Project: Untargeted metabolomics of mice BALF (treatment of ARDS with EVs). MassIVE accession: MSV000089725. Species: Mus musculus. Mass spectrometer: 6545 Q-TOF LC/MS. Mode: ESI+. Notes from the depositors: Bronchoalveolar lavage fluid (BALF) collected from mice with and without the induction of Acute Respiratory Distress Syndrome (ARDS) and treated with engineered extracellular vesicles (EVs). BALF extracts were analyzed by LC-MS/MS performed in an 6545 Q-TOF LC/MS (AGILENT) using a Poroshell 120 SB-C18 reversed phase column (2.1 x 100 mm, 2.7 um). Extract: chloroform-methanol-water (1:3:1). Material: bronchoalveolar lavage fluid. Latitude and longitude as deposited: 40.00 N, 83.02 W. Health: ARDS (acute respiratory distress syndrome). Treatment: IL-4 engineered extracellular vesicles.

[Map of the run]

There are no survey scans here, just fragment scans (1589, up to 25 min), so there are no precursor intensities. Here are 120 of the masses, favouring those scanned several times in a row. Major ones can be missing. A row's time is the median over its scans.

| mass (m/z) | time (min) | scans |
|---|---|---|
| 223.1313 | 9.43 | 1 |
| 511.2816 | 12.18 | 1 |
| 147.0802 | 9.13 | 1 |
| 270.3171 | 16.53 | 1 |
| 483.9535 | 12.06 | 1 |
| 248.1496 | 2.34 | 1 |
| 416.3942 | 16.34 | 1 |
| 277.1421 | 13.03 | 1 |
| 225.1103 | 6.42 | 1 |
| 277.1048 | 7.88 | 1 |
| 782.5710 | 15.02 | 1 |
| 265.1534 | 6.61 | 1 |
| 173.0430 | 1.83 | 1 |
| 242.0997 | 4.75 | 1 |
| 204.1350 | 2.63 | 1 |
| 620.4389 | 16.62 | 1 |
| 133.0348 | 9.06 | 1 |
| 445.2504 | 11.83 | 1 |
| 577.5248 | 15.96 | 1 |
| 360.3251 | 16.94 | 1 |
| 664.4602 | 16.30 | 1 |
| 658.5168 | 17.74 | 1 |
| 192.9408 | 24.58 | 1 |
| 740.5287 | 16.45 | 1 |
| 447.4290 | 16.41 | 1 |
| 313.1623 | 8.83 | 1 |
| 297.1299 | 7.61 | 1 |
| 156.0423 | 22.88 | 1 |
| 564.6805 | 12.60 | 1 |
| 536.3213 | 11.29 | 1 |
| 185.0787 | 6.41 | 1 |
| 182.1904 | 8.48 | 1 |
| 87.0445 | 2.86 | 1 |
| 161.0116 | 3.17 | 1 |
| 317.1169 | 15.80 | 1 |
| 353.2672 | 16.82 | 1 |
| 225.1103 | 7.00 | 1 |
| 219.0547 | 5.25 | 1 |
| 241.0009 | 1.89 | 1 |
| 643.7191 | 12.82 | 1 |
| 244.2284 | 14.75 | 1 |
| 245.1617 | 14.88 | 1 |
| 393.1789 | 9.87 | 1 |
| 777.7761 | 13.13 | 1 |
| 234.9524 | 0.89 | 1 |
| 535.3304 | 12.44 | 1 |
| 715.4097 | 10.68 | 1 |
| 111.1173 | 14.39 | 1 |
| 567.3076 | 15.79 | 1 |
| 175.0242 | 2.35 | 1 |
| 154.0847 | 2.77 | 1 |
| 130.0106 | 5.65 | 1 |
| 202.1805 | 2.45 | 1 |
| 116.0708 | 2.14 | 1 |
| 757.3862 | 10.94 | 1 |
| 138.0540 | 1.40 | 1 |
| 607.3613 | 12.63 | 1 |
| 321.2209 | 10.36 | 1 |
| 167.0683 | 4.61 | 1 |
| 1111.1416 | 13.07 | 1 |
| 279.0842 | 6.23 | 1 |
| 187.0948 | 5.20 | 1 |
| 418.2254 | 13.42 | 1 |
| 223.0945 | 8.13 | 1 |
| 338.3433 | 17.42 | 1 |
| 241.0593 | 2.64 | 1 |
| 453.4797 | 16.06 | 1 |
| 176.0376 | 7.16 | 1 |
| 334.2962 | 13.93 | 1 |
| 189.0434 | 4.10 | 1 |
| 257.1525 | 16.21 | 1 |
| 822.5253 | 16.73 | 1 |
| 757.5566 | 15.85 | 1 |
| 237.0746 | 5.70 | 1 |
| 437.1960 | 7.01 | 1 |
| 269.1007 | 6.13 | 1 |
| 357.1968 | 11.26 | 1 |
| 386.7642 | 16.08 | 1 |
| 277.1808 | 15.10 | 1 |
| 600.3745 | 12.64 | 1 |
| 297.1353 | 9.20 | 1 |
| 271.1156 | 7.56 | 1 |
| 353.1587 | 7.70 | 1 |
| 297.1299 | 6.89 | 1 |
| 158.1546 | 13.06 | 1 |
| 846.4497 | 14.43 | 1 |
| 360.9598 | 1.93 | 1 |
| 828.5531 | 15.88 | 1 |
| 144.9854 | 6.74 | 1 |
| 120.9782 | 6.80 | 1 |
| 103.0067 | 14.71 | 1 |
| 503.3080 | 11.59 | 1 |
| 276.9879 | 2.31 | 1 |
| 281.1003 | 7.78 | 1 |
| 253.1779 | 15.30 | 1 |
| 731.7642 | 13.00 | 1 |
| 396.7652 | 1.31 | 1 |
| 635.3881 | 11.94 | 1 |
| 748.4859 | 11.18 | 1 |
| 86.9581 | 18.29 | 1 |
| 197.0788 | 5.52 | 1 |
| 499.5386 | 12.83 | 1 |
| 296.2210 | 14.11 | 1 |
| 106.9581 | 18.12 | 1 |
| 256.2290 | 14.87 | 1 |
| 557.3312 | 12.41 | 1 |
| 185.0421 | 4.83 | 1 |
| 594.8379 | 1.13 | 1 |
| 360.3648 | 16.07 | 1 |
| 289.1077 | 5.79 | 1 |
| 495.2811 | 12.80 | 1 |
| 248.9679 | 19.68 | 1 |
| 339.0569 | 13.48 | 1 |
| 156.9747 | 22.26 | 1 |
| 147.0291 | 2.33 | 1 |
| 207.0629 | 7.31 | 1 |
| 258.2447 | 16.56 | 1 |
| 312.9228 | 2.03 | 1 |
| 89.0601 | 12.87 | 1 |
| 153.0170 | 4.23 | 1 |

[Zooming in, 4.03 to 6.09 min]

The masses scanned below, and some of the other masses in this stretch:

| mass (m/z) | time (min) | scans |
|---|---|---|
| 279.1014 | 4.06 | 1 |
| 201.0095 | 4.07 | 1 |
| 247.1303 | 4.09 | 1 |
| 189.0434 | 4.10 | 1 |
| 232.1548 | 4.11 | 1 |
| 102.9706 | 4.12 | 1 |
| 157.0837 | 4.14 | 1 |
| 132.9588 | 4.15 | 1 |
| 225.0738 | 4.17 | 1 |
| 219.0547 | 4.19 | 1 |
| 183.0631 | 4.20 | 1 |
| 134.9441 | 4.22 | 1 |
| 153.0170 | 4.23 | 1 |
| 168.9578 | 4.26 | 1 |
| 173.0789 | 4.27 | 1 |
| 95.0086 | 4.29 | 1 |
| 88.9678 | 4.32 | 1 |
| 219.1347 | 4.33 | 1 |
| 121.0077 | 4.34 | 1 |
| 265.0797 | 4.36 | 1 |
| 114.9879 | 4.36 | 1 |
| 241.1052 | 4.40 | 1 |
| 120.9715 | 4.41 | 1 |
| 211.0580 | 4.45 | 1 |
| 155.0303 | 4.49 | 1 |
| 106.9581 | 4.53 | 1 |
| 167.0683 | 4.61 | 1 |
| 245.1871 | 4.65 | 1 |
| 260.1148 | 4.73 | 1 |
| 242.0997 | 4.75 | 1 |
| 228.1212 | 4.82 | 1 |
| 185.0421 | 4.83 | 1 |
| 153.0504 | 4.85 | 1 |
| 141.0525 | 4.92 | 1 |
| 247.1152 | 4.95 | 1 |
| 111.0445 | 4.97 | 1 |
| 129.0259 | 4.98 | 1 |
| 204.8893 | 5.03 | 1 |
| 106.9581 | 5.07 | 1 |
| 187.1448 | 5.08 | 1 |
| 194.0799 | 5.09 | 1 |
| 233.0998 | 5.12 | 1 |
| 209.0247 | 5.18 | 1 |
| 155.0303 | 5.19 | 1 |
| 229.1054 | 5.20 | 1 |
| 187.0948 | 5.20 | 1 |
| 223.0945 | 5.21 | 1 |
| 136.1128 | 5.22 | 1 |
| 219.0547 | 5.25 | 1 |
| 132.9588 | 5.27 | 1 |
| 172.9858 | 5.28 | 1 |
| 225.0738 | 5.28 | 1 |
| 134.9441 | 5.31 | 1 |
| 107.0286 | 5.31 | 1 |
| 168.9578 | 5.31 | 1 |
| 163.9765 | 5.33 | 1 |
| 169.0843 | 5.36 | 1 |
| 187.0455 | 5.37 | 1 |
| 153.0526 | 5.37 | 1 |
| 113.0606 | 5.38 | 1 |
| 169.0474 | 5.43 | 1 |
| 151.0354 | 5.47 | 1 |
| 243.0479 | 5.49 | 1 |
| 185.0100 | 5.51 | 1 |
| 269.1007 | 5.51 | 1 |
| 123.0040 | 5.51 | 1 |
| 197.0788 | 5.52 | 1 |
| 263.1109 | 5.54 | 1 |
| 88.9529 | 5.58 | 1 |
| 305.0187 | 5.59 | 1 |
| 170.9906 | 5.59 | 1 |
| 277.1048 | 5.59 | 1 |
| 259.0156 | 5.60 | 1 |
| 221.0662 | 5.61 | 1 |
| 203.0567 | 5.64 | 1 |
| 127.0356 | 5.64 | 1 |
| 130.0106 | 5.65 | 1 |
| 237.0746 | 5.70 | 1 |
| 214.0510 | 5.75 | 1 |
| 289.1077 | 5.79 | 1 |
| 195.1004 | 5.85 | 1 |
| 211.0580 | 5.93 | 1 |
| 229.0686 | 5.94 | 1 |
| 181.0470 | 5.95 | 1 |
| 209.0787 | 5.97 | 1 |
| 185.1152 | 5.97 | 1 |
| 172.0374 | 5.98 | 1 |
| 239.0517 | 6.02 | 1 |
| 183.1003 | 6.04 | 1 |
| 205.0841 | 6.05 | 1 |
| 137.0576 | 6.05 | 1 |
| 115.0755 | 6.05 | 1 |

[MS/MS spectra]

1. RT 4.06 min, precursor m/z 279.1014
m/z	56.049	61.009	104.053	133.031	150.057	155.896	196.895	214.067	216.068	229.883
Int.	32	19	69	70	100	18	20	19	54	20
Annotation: Ion formula C10H19N2O5S+; adduct and structure open.
Peak formulas, by exact mass:
- 216.068 C9H14NO3S+ (loss of CH5NO2)
- 133.031 C5H9O2S+
- 104.053 C4H10NS+
- 56.049 C3H6N+

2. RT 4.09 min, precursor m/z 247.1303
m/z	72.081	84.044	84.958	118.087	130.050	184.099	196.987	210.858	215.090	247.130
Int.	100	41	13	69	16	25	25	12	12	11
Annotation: C10H19N2O5+; most likely C10H18N2O5 as [M+H]+. No structure assigned. Likely class: Carboxylic acids and derivatives.
Peak formulas, by exact mass:
- 247.130 C10H19N2O5+ (precursor)
- 130.050 C5H8NO3+
- 118.087 C5H12NO2+
- 84.044 C4H6NO+
- 72.081 C4H10N+

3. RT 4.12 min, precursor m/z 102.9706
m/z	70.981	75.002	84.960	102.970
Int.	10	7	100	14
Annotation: Likely inorganic or metal-containing ion.

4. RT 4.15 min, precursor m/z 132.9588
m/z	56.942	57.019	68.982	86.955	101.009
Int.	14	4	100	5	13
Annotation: Likely inorganic or metal-containing ion.

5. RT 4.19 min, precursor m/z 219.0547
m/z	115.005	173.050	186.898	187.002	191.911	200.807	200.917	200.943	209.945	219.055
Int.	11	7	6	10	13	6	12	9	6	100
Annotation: Likely calcium adduct ion: CaC7H15O5+. A better scan would help confirm this.

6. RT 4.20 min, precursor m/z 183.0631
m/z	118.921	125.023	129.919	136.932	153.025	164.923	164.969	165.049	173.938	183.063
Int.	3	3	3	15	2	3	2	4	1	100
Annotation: Likely inorganic or metal-containing ion. A better scan would help confirm this.

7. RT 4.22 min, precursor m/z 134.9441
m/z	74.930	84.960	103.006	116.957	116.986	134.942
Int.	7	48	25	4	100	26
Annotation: Likely inorganic or metal-containing ion.

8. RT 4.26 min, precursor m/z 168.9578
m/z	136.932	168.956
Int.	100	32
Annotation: Likely inorganic or metal-containing ion.

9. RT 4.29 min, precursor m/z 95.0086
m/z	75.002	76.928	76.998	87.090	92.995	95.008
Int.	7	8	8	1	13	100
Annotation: Losses from the precursor: H2O to 76.998, HF to 75.002.

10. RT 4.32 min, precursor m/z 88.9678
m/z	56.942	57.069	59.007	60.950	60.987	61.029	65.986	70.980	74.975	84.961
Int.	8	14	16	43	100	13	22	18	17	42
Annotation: Likely inorganic or metal-containing ion.

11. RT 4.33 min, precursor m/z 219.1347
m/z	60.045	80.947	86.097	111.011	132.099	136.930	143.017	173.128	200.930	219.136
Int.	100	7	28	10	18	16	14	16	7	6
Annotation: [M+H]+ of C9H18N2O4; a weak lead is Serylleucine, CC(C)CC(NC(=O)C(N)CO)C(=O)O or something close to it. A better scan would help confirm this.
Peak formulas, by exact mass:
- 219.136 C9H19N2O4+ (precursor)
- 173.128 C8H17N2O2+ (loss of CH2O2)
- 86.097 C5H12N+
- 60.045 C2H6NO+
Chance of each structure for C9H18N2O4 [M+H]+:
- Serylleucine, CC(C)CC(NC(=O)C(N)CO)C(=O)O: 0.39
- something else: 0.61

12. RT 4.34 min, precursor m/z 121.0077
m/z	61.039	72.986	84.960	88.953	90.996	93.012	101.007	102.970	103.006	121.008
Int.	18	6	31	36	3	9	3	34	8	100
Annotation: Likely inorganic or metal-containing ion.

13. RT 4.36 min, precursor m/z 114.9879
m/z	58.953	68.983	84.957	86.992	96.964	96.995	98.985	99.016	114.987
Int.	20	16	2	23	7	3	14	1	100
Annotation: Losses from the precursor: CO to 86.992, CH2O2 to 68.983.

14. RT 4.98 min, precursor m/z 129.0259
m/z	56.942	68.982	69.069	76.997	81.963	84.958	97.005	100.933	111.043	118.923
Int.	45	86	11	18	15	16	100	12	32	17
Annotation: Not annotated.

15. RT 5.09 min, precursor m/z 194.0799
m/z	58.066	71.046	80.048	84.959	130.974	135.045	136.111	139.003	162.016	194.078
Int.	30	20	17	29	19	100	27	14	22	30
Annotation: No confident match or formula.

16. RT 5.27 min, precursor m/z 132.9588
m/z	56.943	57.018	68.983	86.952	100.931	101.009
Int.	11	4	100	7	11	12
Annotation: Likely inorganic or metal-containing ion.

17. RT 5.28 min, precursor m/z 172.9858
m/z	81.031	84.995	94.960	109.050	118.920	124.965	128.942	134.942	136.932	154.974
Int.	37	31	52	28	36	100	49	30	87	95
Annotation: Likely inorganic or metal-containing ion. A better scan would help confirm this.

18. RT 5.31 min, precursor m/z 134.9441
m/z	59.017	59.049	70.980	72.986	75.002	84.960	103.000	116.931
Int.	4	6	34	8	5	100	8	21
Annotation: Likely inorganic or metal-containing ion.

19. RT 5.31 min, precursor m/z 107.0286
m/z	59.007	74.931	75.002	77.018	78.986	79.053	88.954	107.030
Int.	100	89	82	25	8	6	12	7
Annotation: Losses from the precursor: CH2O to 77.018, CH4O to 75.002.

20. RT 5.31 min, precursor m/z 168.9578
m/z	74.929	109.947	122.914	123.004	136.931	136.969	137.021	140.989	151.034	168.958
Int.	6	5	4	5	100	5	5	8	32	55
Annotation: Likely inorganic or metal-containing ion. A better scan would help confirm this.

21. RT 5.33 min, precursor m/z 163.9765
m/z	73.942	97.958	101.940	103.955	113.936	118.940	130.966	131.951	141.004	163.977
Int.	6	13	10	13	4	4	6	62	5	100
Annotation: Likely inorganic or metal-containing ion.

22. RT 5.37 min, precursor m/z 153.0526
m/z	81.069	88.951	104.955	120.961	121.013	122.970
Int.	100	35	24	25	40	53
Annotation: C6H10NaO3+; most likely C6H10O3 as [M+Na]+. No structure assigned. Some main peaks are unassigned, so the spectrum may be mixed.

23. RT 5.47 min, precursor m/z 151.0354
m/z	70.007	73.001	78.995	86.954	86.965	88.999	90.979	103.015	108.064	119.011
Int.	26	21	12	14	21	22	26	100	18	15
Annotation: Tentative formulas, best first: C3H7N2O5+ 0.32.

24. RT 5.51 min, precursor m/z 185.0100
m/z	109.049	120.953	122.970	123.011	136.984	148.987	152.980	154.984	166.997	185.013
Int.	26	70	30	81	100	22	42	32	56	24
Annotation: No confident match or formula.

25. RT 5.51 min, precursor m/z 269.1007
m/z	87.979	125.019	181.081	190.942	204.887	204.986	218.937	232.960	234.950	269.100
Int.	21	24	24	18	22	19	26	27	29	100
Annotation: Tentative composition C11H18NaO6+. This spectrum alone may not be enough to confirm it. Some main peaks are unassigned, so the spectrum may be mixed.

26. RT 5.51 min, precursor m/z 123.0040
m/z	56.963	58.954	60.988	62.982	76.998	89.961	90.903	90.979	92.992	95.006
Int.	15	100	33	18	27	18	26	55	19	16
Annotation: Losses from the precursor: CH2O2 to 76.998, C2H4O2 to 62.982.

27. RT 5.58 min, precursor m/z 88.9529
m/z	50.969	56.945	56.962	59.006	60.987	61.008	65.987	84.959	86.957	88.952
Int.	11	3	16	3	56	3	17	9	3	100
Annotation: Likely inorganic or metal-containing ion.

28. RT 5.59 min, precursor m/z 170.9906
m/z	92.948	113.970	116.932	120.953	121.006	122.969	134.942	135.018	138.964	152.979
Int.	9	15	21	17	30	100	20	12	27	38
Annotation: Likely inorganic or metal-containing ion.

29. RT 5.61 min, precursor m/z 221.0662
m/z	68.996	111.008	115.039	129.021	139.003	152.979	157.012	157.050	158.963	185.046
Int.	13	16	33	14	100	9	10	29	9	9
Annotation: C8H13O7+; most likely C8H12O7 as [M+H]+. No structure assigned.
Peak formulas, by exact mass:
- 185.046 C8H9O5+ (loss of 2 H2O)
- 157.050 C7H9O4+ (loss of CH2O2 + H2O)
- 157.012 C6H5O5+
- 115.039 C5H7O3+
- 111.008 C5H3O3+
- 68.996 C3HO2+
Chance of each structure for C8H12O7 [M+H]+:
- 2-(2-ethoxy-2-oxoethyl)-2-hydroxybutanedioic acid, CCOC(=O)CC(O)(CC(=O)O)C(=O)O: 0.40
- Citronensauredimethylester, COC(=O)CC(O)(CC(=O)OC)C(=O)O: 0.04
- 3-ethoxycarbonyl-3-hydroxypentanedioic acid, CCOC(=O)C(O)(CC(=O)O)CC(=O)O: 0.03
- something else: 0.53

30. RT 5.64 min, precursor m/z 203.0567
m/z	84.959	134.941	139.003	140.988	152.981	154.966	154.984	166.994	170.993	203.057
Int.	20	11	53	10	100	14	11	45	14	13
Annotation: Ion formula C8H11O6+; adduct and structure open. A better scan would help confirm this. Some main peaks are unassigned, so the spectrum may be mixed.

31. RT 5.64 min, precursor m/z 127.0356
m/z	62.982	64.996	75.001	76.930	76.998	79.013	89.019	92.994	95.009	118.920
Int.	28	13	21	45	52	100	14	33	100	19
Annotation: Likely magnesium adduct ion: MgC3H7N2O2+.

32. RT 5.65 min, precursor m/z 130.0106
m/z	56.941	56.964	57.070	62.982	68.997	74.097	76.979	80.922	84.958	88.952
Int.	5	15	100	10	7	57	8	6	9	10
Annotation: No annotation.

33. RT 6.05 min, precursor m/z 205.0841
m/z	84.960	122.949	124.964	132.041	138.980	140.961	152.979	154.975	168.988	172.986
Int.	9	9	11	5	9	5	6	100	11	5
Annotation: Likely inorganic or metal-containing ion.

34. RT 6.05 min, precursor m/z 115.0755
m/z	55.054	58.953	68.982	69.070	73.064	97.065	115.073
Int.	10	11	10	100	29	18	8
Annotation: C6H11O2+; most likely C6H10O2 as [M+H]+. No structure assigned.
Peak formulas, by exact mass:
- 97.065 C6H9O+ (loss of H2O)
- 73.064 C4H9O+ (loss of C2H2O)
- 69.070 C5H9+ (loss of CH2O2)
- 55.054 C4H7+ (loss of C2H4O2)
Chance of each structure for C6H10O2 [M+H]+:
- Caprolactone, O=C1CCCCCO1: 0.38
- 5-Hexanolide, CC1CCCC(=O)O1: 0.07
- Gamma-Caprolactone, CCC1CCC(=O)O1: 0.05
- something else: 0.50

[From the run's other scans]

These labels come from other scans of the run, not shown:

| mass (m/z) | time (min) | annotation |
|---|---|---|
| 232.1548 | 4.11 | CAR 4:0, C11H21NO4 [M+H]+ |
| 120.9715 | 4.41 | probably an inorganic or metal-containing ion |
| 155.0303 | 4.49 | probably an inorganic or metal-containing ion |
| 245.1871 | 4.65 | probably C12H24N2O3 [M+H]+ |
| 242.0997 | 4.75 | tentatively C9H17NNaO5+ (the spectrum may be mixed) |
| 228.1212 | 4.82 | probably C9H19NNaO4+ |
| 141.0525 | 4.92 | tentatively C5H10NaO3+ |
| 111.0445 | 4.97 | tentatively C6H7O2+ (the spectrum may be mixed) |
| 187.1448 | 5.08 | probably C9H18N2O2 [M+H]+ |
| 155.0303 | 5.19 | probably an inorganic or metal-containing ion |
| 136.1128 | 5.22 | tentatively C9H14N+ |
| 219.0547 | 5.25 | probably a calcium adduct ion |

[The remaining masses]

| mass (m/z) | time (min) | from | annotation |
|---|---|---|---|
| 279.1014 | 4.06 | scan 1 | C10H19N2O5S+ |
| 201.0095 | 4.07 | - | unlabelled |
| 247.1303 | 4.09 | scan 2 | probably C10H18N2O5 [M+H]+ |
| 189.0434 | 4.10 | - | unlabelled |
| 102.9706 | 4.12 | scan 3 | probably an inorganic or metal-containing ion |
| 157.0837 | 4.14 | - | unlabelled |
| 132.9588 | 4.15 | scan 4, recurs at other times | probably an inorganic or metal-containing ion (perhaps background, or a peak's tail) |
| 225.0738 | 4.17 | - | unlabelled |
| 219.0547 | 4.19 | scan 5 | probably a calcium adduct ion |
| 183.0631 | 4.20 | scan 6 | probably an inorganic or metal-containing ion |
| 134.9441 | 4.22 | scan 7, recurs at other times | probably an inorganic or metal-containing ion (perhaps background, or a peak's tail) |
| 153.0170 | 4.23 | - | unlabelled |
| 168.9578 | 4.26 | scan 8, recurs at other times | probably an inorganic or metal-containing ion (perhaps background, or a peak's tail) |
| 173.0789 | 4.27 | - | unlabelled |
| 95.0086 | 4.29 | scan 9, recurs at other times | unlabelled (perhaps background, or a peak's tail) |
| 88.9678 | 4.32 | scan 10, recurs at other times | probably an inorganic or metal-containing ion (perhaps background, or a peak's tail) |
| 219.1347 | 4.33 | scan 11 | tentatively Serylleucine or an isomer, C9H18N2O4 [M+H]+ |
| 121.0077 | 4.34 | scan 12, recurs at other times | probably an inorganic or metal-containing ion (perhaps background, or a peak's tail) |
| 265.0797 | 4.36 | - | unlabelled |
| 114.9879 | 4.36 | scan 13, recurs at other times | unlabelled (perhaps background, or a peak's tail) |
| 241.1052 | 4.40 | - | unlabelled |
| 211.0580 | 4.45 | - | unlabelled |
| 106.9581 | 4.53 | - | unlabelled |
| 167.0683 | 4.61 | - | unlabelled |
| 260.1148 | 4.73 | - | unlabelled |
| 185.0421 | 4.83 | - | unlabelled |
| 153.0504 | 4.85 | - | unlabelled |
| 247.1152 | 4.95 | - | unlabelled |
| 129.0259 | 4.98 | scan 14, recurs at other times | unlabelled (perhaps background, or a peak's tail) |
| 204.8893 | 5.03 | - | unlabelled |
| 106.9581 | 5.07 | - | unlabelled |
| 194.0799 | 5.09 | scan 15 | unlabelled |
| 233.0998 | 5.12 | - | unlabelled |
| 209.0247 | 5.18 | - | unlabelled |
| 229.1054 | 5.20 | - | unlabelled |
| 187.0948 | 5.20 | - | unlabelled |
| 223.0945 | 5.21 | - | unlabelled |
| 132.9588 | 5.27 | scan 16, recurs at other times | probably an inorganic or metal-containing ion (perhaps background, or a peak's tail) |
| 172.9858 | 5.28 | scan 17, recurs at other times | probably an inorganic or metal-containing ion (perhaps background, or a peak's tail) |
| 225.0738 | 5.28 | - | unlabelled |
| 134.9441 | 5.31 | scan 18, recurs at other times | probably an inorganic or metal-containing ion (perhaps background, or a peak's tail) |
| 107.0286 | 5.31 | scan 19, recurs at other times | unlabelled (perhaps background, or a peak's tail) |
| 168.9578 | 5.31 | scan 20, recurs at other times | probably an inorganic or metal-containing ion (perhaps background, or a peak's tail) |
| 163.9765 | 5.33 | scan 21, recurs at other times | probably an inorganic or metal-containing ion (perhaps background, or a peak's tail) |
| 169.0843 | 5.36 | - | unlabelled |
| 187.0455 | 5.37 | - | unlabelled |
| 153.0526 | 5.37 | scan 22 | probably C6H10O3 [M+Na]+ (the spectrum may be mixed) |
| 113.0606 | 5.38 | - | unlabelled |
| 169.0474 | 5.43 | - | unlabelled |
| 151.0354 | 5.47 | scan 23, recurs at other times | unlabelled (perhaps background, or a peak's tail) |
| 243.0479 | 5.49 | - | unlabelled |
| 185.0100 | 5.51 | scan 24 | unlabelled |
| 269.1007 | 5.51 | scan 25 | tentatively C11H18NaO6+ (the spectrum may be mixed) |
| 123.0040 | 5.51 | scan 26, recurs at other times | unlabelled (perhaps background, or a peak's tail) |
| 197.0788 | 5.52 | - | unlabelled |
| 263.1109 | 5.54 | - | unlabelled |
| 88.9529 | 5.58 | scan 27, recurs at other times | probably an inorganic or metal-containing ion (perhaps background, or a peak's tail) |
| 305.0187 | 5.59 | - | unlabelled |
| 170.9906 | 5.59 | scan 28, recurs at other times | probably an inorganic or metal-containing ion (perhaps background, or a peak's tail) |
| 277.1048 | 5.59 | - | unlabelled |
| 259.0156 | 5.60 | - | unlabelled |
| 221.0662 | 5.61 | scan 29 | probably C8H12O7 [M+H]+ |
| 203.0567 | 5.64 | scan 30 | probably C8H11O6+ (the spectrum may be mixed) |
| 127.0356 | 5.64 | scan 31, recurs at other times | probably a magnesium adduct ion (perhaps background, or a peak's tail) |
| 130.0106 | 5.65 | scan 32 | unlabelled |
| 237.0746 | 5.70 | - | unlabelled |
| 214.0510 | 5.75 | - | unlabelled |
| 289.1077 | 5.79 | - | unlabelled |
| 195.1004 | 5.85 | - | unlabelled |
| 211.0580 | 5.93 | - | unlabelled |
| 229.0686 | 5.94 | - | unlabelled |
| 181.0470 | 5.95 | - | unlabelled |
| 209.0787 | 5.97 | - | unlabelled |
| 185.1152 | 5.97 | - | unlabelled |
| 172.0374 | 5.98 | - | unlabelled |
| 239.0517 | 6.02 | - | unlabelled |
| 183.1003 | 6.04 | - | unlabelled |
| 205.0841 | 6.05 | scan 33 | probably an inorganic or metal-containing ion |
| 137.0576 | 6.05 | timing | probably [M+Na]+ of the molecule that gives 115.0755 (C6H10O2) |
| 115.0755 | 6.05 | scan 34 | probably C6H10O2 [M+H]+ |

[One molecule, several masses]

- At 6.05 min, 2 masses probably come from one molecule, C6H10O2: 115.0755 [M+H]+ and 137.0576 [M+Na]+.